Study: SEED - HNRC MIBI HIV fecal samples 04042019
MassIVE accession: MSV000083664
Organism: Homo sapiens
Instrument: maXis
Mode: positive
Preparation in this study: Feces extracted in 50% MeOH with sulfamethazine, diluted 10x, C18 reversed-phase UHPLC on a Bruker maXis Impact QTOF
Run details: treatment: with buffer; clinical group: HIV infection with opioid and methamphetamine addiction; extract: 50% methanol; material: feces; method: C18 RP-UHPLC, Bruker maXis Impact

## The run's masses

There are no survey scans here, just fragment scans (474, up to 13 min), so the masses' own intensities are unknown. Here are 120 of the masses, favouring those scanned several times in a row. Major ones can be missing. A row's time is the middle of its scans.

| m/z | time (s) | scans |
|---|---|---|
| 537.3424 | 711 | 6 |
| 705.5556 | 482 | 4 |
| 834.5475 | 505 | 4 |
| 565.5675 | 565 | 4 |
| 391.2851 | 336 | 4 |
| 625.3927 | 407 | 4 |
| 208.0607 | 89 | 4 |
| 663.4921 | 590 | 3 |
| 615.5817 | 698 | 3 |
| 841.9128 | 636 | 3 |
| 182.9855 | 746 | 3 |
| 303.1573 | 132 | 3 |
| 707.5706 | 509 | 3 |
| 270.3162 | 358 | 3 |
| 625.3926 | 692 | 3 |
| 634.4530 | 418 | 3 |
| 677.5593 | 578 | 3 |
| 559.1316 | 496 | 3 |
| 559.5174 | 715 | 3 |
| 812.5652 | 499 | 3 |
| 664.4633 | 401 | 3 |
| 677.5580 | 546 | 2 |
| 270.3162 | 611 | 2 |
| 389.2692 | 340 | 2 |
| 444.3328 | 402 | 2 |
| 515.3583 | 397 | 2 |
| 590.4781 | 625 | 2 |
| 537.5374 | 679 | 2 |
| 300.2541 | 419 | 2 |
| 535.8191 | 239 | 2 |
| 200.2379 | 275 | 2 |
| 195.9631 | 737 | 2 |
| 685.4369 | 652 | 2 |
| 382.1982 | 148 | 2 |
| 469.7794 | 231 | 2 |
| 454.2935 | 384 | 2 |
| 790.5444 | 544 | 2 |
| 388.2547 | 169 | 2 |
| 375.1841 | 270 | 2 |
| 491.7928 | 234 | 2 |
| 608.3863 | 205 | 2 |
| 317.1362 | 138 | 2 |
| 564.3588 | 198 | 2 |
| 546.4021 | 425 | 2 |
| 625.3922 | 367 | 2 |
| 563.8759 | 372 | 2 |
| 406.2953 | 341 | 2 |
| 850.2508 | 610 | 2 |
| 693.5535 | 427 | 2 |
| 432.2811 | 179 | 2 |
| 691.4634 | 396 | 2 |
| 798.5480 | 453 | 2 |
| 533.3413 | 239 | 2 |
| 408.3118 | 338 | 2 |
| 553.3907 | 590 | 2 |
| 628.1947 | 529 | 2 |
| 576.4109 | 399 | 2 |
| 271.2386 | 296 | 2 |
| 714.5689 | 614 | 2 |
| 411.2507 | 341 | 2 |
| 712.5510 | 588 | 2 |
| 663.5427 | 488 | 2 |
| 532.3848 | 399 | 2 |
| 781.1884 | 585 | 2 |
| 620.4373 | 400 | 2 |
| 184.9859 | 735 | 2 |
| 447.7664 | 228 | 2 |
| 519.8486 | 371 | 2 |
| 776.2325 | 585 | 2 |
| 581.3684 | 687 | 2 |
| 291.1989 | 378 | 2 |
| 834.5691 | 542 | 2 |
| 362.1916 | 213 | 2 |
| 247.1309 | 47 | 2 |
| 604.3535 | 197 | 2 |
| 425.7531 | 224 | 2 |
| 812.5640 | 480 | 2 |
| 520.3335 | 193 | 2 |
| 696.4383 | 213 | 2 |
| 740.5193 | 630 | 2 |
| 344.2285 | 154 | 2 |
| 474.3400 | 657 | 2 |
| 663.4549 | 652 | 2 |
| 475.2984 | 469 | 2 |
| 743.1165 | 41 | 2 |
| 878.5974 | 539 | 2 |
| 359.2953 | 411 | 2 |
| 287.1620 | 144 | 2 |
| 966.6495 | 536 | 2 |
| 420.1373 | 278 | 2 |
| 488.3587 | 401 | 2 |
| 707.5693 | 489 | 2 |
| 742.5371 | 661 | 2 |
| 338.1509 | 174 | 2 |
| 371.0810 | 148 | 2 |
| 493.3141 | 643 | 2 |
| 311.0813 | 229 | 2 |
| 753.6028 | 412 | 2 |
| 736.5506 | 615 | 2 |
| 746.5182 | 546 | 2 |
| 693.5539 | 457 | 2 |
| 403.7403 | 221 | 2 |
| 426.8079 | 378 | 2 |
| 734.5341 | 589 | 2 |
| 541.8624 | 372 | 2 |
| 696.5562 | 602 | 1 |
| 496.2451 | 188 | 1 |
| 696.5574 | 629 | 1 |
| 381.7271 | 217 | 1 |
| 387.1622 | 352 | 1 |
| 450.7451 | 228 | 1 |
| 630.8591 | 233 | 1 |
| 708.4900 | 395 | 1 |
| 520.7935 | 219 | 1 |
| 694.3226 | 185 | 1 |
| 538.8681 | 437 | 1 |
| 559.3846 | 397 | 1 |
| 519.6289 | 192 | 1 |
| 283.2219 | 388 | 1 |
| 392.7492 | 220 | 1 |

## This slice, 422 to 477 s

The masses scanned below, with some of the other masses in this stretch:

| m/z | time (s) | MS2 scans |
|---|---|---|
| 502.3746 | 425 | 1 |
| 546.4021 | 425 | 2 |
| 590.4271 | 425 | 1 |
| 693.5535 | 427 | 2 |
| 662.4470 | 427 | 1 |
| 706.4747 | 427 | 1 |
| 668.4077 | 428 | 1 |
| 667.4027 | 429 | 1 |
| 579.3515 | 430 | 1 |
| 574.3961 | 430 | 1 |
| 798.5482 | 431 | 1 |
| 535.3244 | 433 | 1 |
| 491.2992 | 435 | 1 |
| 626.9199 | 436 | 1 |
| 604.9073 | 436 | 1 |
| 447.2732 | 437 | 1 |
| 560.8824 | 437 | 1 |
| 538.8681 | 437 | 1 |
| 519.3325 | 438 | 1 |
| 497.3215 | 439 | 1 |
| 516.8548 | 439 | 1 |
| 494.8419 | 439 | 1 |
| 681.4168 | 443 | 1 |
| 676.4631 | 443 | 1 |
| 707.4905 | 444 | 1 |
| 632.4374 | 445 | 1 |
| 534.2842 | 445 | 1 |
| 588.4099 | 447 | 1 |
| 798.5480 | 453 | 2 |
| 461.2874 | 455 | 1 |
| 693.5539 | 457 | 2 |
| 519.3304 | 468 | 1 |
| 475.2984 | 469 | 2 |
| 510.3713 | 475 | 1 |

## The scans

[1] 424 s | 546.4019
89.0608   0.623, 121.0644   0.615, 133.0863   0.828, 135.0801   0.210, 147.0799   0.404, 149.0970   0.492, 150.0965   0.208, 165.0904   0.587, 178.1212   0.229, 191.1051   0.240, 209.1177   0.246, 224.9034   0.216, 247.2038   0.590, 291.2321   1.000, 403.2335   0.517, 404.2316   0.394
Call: C29H56NO8+; most likely C29H52O8 as [M+NH4]+. No structure assigned. A better scan would help confirm this.
Peaks: 403.2335 C20H35O8+; 291.2321 C19H31O2+; 209.1177 C12H17O3+; 149.0970 C10H13O+; 147.0799 C10H11O+; 135.0801 C9H11O+; 121.0644 C8H9O+
Ranked candidates for C29H52O8 [M+NH4]+: CCCCCCCCCc1ccc(OCCOCCOCCOCCOCCOCCOCCO)cc1 (0.17); CCCCCCC(C)(C)c1ccc(OCCOCCOCCOCCOCCOCCOCCO)cc1 (0.13); something else (0.70)

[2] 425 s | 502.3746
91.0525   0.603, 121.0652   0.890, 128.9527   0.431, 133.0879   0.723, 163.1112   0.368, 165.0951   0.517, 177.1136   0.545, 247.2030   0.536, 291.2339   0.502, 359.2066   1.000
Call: Composition C27H52NO7+; not identified further. A better scan would help confirm this.

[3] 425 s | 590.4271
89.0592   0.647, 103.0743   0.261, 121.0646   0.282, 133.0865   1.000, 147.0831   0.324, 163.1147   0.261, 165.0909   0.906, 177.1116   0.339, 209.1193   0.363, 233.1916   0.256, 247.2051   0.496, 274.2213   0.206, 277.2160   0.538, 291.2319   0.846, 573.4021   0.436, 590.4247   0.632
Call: [M+NH4]+ of C31H56O9; a weak lead is CCCCCCCCCc1ccc(OCCOCCOCCOCCOCCOCCOCCOCCO)cc1 or something close to it. Class: Benzene and substituted derivatives.
Peaks: 590.4247 C31H60NO9+ (precursor); 573.4021 C31H57O9+ (loss of NH3); 291.2319 C19H31O2+; 277.2160 C18H29O2+; 233.1916 C16H25O+; 165.0909 C10H13O2+; 121.0646 C8H9O+
Ranked candidates for C31H56O9 [M+NH4]+: CCCCCCC(C)(C)c1ccc(OCCOCCOCCOCCOCCOCCOCCOCCO)cc1 (0.19); CCCCCCCCCc1ccc(OCCOCCOCCOCCOCCOCCOCCOCCO)cc1 (0.19); something else (0.62)

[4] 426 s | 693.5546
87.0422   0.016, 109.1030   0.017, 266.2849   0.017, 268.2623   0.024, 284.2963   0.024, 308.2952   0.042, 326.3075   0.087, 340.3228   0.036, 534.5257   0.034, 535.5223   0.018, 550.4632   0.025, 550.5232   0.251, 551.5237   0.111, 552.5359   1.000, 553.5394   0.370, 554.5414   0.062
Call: Tentatively the lipid PE-Cer 35:0;O3 (C37H77N2O7P, [M+H]+).
Peaks: 552.5359 C35H70NO3+; 308.2952 C20H38NO+

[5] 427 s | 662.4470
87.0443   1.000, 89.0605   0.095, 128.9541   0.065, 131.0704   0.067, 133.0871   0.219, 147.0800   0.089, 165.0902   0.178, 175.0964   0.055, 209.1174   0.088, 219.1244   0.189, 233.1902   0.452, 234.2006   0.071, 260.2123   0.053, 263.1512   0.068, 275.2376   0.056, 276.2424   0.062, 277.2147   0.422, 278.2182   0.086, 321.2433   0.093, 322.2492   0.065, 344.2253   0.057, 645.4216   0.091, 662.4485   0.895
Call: [M+NH4]+ of C34H60O11; a weak lead is CCCCCCCCc1ccc(OCCOCCOCCOCCOCCOCCOCCOCCOCCOC(C)=O)cc1 or something close to it.
Peaks: 662.4485 C34H64NO11+ (precursor); 645.4216 C34H61O11+ (loss of NH3); 321.2433 C20H33O3+; 275.2376 C19H31O+; 233.1902 C16H25O+; 209.1174 C12H17O3+; 175.0964 C8H15O4+; 147.0800 C10H11O+; 131.0704 C6H11O3+; 89.0605 C4H9O2+; 87.0443 C4H7O2+
Ranked candidates for C34H60O11 [M+NH4]+: CCCCCCCCc1ccc(OCCOCCOCCOCCOCCOCCOCCOCCOCCOC(C)=O)cc1 (0.22); CC(=O)OCCOCCOCCOCCOCCOCCOCCOCCOCCOc1ccc(C(C)(C)CC(C)(C)C)cc1 (in silico) (0.06); something else (0.72)

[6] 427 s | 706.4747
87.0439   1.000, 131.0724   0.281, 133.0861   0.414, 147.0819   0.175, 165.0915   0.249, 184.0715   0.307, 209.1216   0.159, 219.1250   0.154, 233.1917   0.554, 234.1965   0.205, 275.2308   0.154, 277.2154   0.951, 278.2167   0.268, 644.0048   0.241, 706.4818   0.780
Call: Small ions: 87.0439 C4H7O2+. No confident formula. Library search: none.

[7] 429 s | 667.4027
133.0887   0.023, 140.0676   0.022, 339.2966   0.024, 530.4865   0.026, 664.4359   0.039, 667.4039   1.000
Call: Appears at about the same time as scan 5, and the two masses fit one molecule, C34H60O11, as [M+NH4]+ there and [M+Na]+ here. So this ion is probably C34H60NaO11+.

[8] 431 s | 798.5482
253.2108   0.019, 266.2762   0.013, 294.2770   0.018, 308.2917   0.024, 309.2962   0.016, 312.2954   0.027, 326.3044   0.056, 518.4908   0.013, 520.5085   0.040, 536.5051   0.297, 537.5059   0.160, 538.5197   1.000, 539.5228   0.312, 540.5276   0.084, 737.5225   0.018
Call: Likely the lipid PI-Cer 34:0;O3 (C40H80NO12P, [M+H]+).
Peaks: 538.5197 C34H68NO3+; 537.5059 C38H65O+; 536.5051 C34H66NO3+

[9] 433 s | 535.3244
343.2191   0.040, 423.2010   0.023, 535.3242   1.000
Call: Composition C28H48NaO8+; not identified further. A better scan would help confirm this.

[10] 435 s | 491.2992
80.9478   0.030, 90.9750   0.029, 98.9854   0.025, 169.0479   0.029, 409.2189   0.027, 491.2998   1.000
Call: Best ion formula, uncertain: C26H44NaO7+. A better scan would help confirm this.

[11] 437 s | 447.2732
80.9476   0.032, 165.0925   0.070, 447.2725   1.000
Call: Best ion formula, uncertain: C24H40NaO6+. A better scan would help confirm this.

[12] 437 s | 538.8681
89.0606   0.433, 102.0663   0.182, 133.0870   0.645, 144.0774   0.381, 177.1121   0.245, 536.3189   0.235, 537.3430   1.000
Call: Small ions: 144.0774 C5H10N3O2+, 102.0663 C3H8N3O+. No confident formula. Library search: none.

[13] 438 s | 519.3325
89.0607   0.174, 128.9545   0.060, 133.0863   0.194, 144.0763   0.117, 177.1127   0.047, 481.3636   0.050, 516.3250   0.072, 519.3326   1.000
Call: Best ion formula, uncertain: C30H47O7+. The call may need more than this one scan.

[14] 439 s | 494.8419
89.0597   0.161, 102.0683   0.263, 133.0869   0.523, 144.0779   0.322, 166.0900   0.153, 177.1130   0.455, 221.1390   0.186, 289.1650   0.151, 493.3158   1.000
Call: Small ions: 89.0597 C4H9O2+. Commonly read as 89.0597 (polyethylene glycol unit), though other structures fit. No confident formula. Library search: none.

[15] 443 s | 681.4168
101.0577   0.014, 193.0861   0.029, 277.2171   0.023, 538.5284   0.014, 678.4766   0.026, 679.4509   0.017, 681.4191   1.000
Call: Best ion formula, uncertain: C35H62NaO11+. Another ion of the same compound would help confirm this.

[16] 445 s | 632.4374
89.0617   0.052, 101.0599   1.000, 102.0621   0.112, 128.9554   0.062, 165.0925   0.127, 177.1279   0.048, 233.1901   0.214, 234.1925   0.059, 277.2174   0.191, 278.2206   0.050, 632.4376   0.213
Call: C33H62NO10+; most likely C33H58O10 as [M+NH4]+. No structure assigned.
Peaks: 632.4376 C33H62NO10+ (precursor); 277.2174 C18H29O2+; 233.1901 C16H25O+; 177.1279 C12H17O+; 101.0599 C5H9O2+
Ranked candidates for C33H58O10 [M+NH4]+: CCC(=O)OCCOCCOCCOCCOCCOCCOCCOCCOc1ccc(C(C)(C)CC(C)(C)C)cc1 (in silico) (0.08); CCCCCCCCc1ccc(OCCOCCOCCOCCOCCOCCOCCOCCC(=O)OCC)cc1 (0.03); something else (0.89)

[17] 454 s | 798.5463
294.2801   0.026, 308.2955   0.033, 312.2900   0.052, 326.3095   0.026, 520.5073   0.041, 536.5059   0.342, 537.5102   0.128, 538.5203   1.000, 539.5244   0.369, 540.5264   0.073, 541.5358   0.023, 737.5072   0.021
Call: Likely the lipid PI-Cer 34:0;O3 (C40H80NO12P, [M+H]+).
Peaks: 538.5203 C34H68NO3+; 536.5059 C34H66NO3+; 312.2900 C19H38NO2+

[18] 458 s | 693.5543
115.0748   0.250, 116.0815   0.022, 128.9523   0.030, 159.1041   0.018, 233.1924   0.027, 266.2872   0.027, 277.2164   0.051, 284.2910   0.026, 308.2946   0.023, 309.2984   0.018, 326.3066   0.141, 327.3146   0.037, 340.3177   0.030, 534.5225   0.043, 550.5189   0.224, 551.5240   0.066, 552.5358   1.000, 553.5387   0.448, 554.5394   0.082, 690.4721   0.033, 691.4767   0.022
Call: Likely the lipid PE-Cer 35:0;O3 (C37H77N2O7P, [M+H]+).
Peaks: 552.5358 C35H70NO3+; 550.5189 C35H68NO3+; 326.3066 C20H40NO2+; 277.2164 C18H29O2+; 115.0748 C6H11O2+

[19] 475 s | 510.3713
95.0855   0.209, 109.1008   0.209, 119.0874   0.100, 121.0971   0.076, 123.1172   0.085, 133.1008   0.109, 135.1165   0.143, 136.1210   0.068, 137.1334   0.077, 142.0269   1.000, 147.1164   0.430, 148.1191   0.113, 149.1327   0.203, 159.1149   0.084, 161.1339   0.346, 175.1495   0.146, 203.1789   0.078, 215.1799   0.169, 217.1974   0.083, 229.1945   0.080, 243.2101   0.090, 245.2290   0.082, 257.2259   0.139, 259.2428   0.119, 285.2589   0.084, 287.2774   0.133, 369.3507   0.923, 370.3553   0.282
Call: [M+H]+ of C29H52NO4P; best candidate, uncertain: CC(C)CCCC(C)C1CCC2C3CC=C4CC(OP(=O)(O)OCCN)CCC4(C)C3CCC12C.
Peaks: 285.2589 C21H33+; 259.2428 C19H31+; 215.1799 C16H23+; 175.1495 C13H19+; 161.1339 C12H17+; 149.1327 C11H17+; 147.1164 C11H15+; 142.0269 C2H9NO4P+; 137.1334 C10H17+; 135.1165 C10H15+; 123.1172 C9H15+; 109.1008 C8H13+; 95.0855 C7H11+
Ranked candidates for C29H52NO4P [M+H]+: CC(C)CCCC(C)C1CCC2C3CC=C4CC(OP(=O)(O)OCCN)CCC4(C)C3CCC12C (0.56); CC(C)CCCC(C)C1CCC2C3CC=C4CC(NCCOP(=O)(O)O)CCC4(C)C3CCC12C (in silico) (0.04); something else (0.40)

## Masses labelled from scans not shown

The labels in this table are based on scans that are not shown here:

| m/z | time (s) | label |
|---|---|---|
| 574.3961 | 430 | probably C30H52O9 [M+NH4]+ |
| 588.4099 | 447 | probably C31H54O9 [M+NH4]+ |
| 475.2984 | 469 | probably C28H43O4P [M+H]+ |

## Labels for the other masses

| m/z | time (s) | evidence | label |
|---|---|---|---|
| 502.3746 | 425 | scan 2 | probably C27H52NO7+, in a PEG-type series, so probably a contaminant |
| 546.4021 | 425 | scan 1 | probably C29H52O8 [M+NH4]+, in a PEG-type series, so probably a contaminant |
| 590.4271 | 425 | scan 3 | tentatively CCCCCCCCCc1ccc(OCCOCCOCCOCCOCCOCCOCCOCCO)cc1 or an isomer, C31H56O9 [M+NH4]+, usually a lab contaminant |
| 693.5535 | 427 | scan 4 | tentatively PE-Cer 35:0;O3, C37H77N2O7P [M+H]+ |
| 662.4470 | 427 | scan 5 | tentatively CCCCCCCCc1ccc(OCCOCCOCCOCCOCCOCCOCCOCCOCCOC(C)=O)cc1 or an isomer, C34H60O11 [M+NH4]+, usually a lab contaminant |
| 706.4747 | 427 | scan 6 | no label |
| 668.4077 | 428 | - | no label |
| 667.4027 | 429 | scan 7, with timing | probably [M+Na]+ of the molecule that gives 662.4470 (C34H60O11), usually a lab contaminant |
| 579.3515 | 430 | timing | probably [M+Na]+ of the molecule that gives 574.3961 (C30H52O9) |
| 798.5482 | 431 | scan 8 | likely PI-Cer 34:0;O3, C40H80NO12P [M+H]+ |
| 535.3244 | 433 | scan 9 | probably C28H48NaO8+ |
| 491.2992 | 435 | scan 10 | tentatively C26H44NaO7+ |
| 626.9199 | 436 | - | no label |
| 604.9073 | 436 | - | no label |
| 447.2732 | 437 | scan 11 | tentatively C24H40NaO6+ |
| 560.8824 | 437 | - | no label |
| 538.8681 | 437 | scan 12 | no label |
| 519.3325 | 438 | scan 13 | tentatively C30H47O7+ |
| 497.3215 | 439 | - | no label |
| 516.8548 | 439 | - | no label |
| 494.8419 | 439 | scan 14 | no label |
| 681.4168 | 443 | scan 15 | tentatively C35H62NaO11+ |
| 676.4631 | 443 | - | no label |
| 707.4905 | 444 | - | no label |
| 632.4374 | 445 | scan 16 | probably C33H58O10 [M+NH4]+ |
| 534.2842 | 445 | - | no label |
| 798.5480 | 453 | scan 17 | likely PI-Cer 34:0;O3, C40H80NO12P [M+H]+ |
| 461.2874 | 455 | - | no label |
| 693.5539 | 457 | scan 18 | likely PE-Cer 35:0;O3, C37H77N2O7P [M+H]+ |
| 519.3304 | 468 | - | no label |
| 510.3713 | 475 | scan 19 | tentatively CC(C)CCCC(C)C1CCC2C3CC=C4CC(OP(=O)(O)OCCN)CCC4(C)C3CCC12C, C29H52NO4P [M+H]+ |

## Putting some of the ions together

- At 427 s, 2 masses probably come from one molecule, tentatively CCCCCCCCc1ccc(OCCOCCOCCOCCOCCOCCOCCOCCOCCOC(C)=O)cc1 or an isomer (C34H60O11), usually a lab contaminant: 662.4470 [M+NH4]+ and 667.4027 [M+Na]+.
- At 430 s, 2 masses probably come from one molecule, C30H52O9: 574.3961 [M+NH4]+ and 579.3515 [M+Na]+.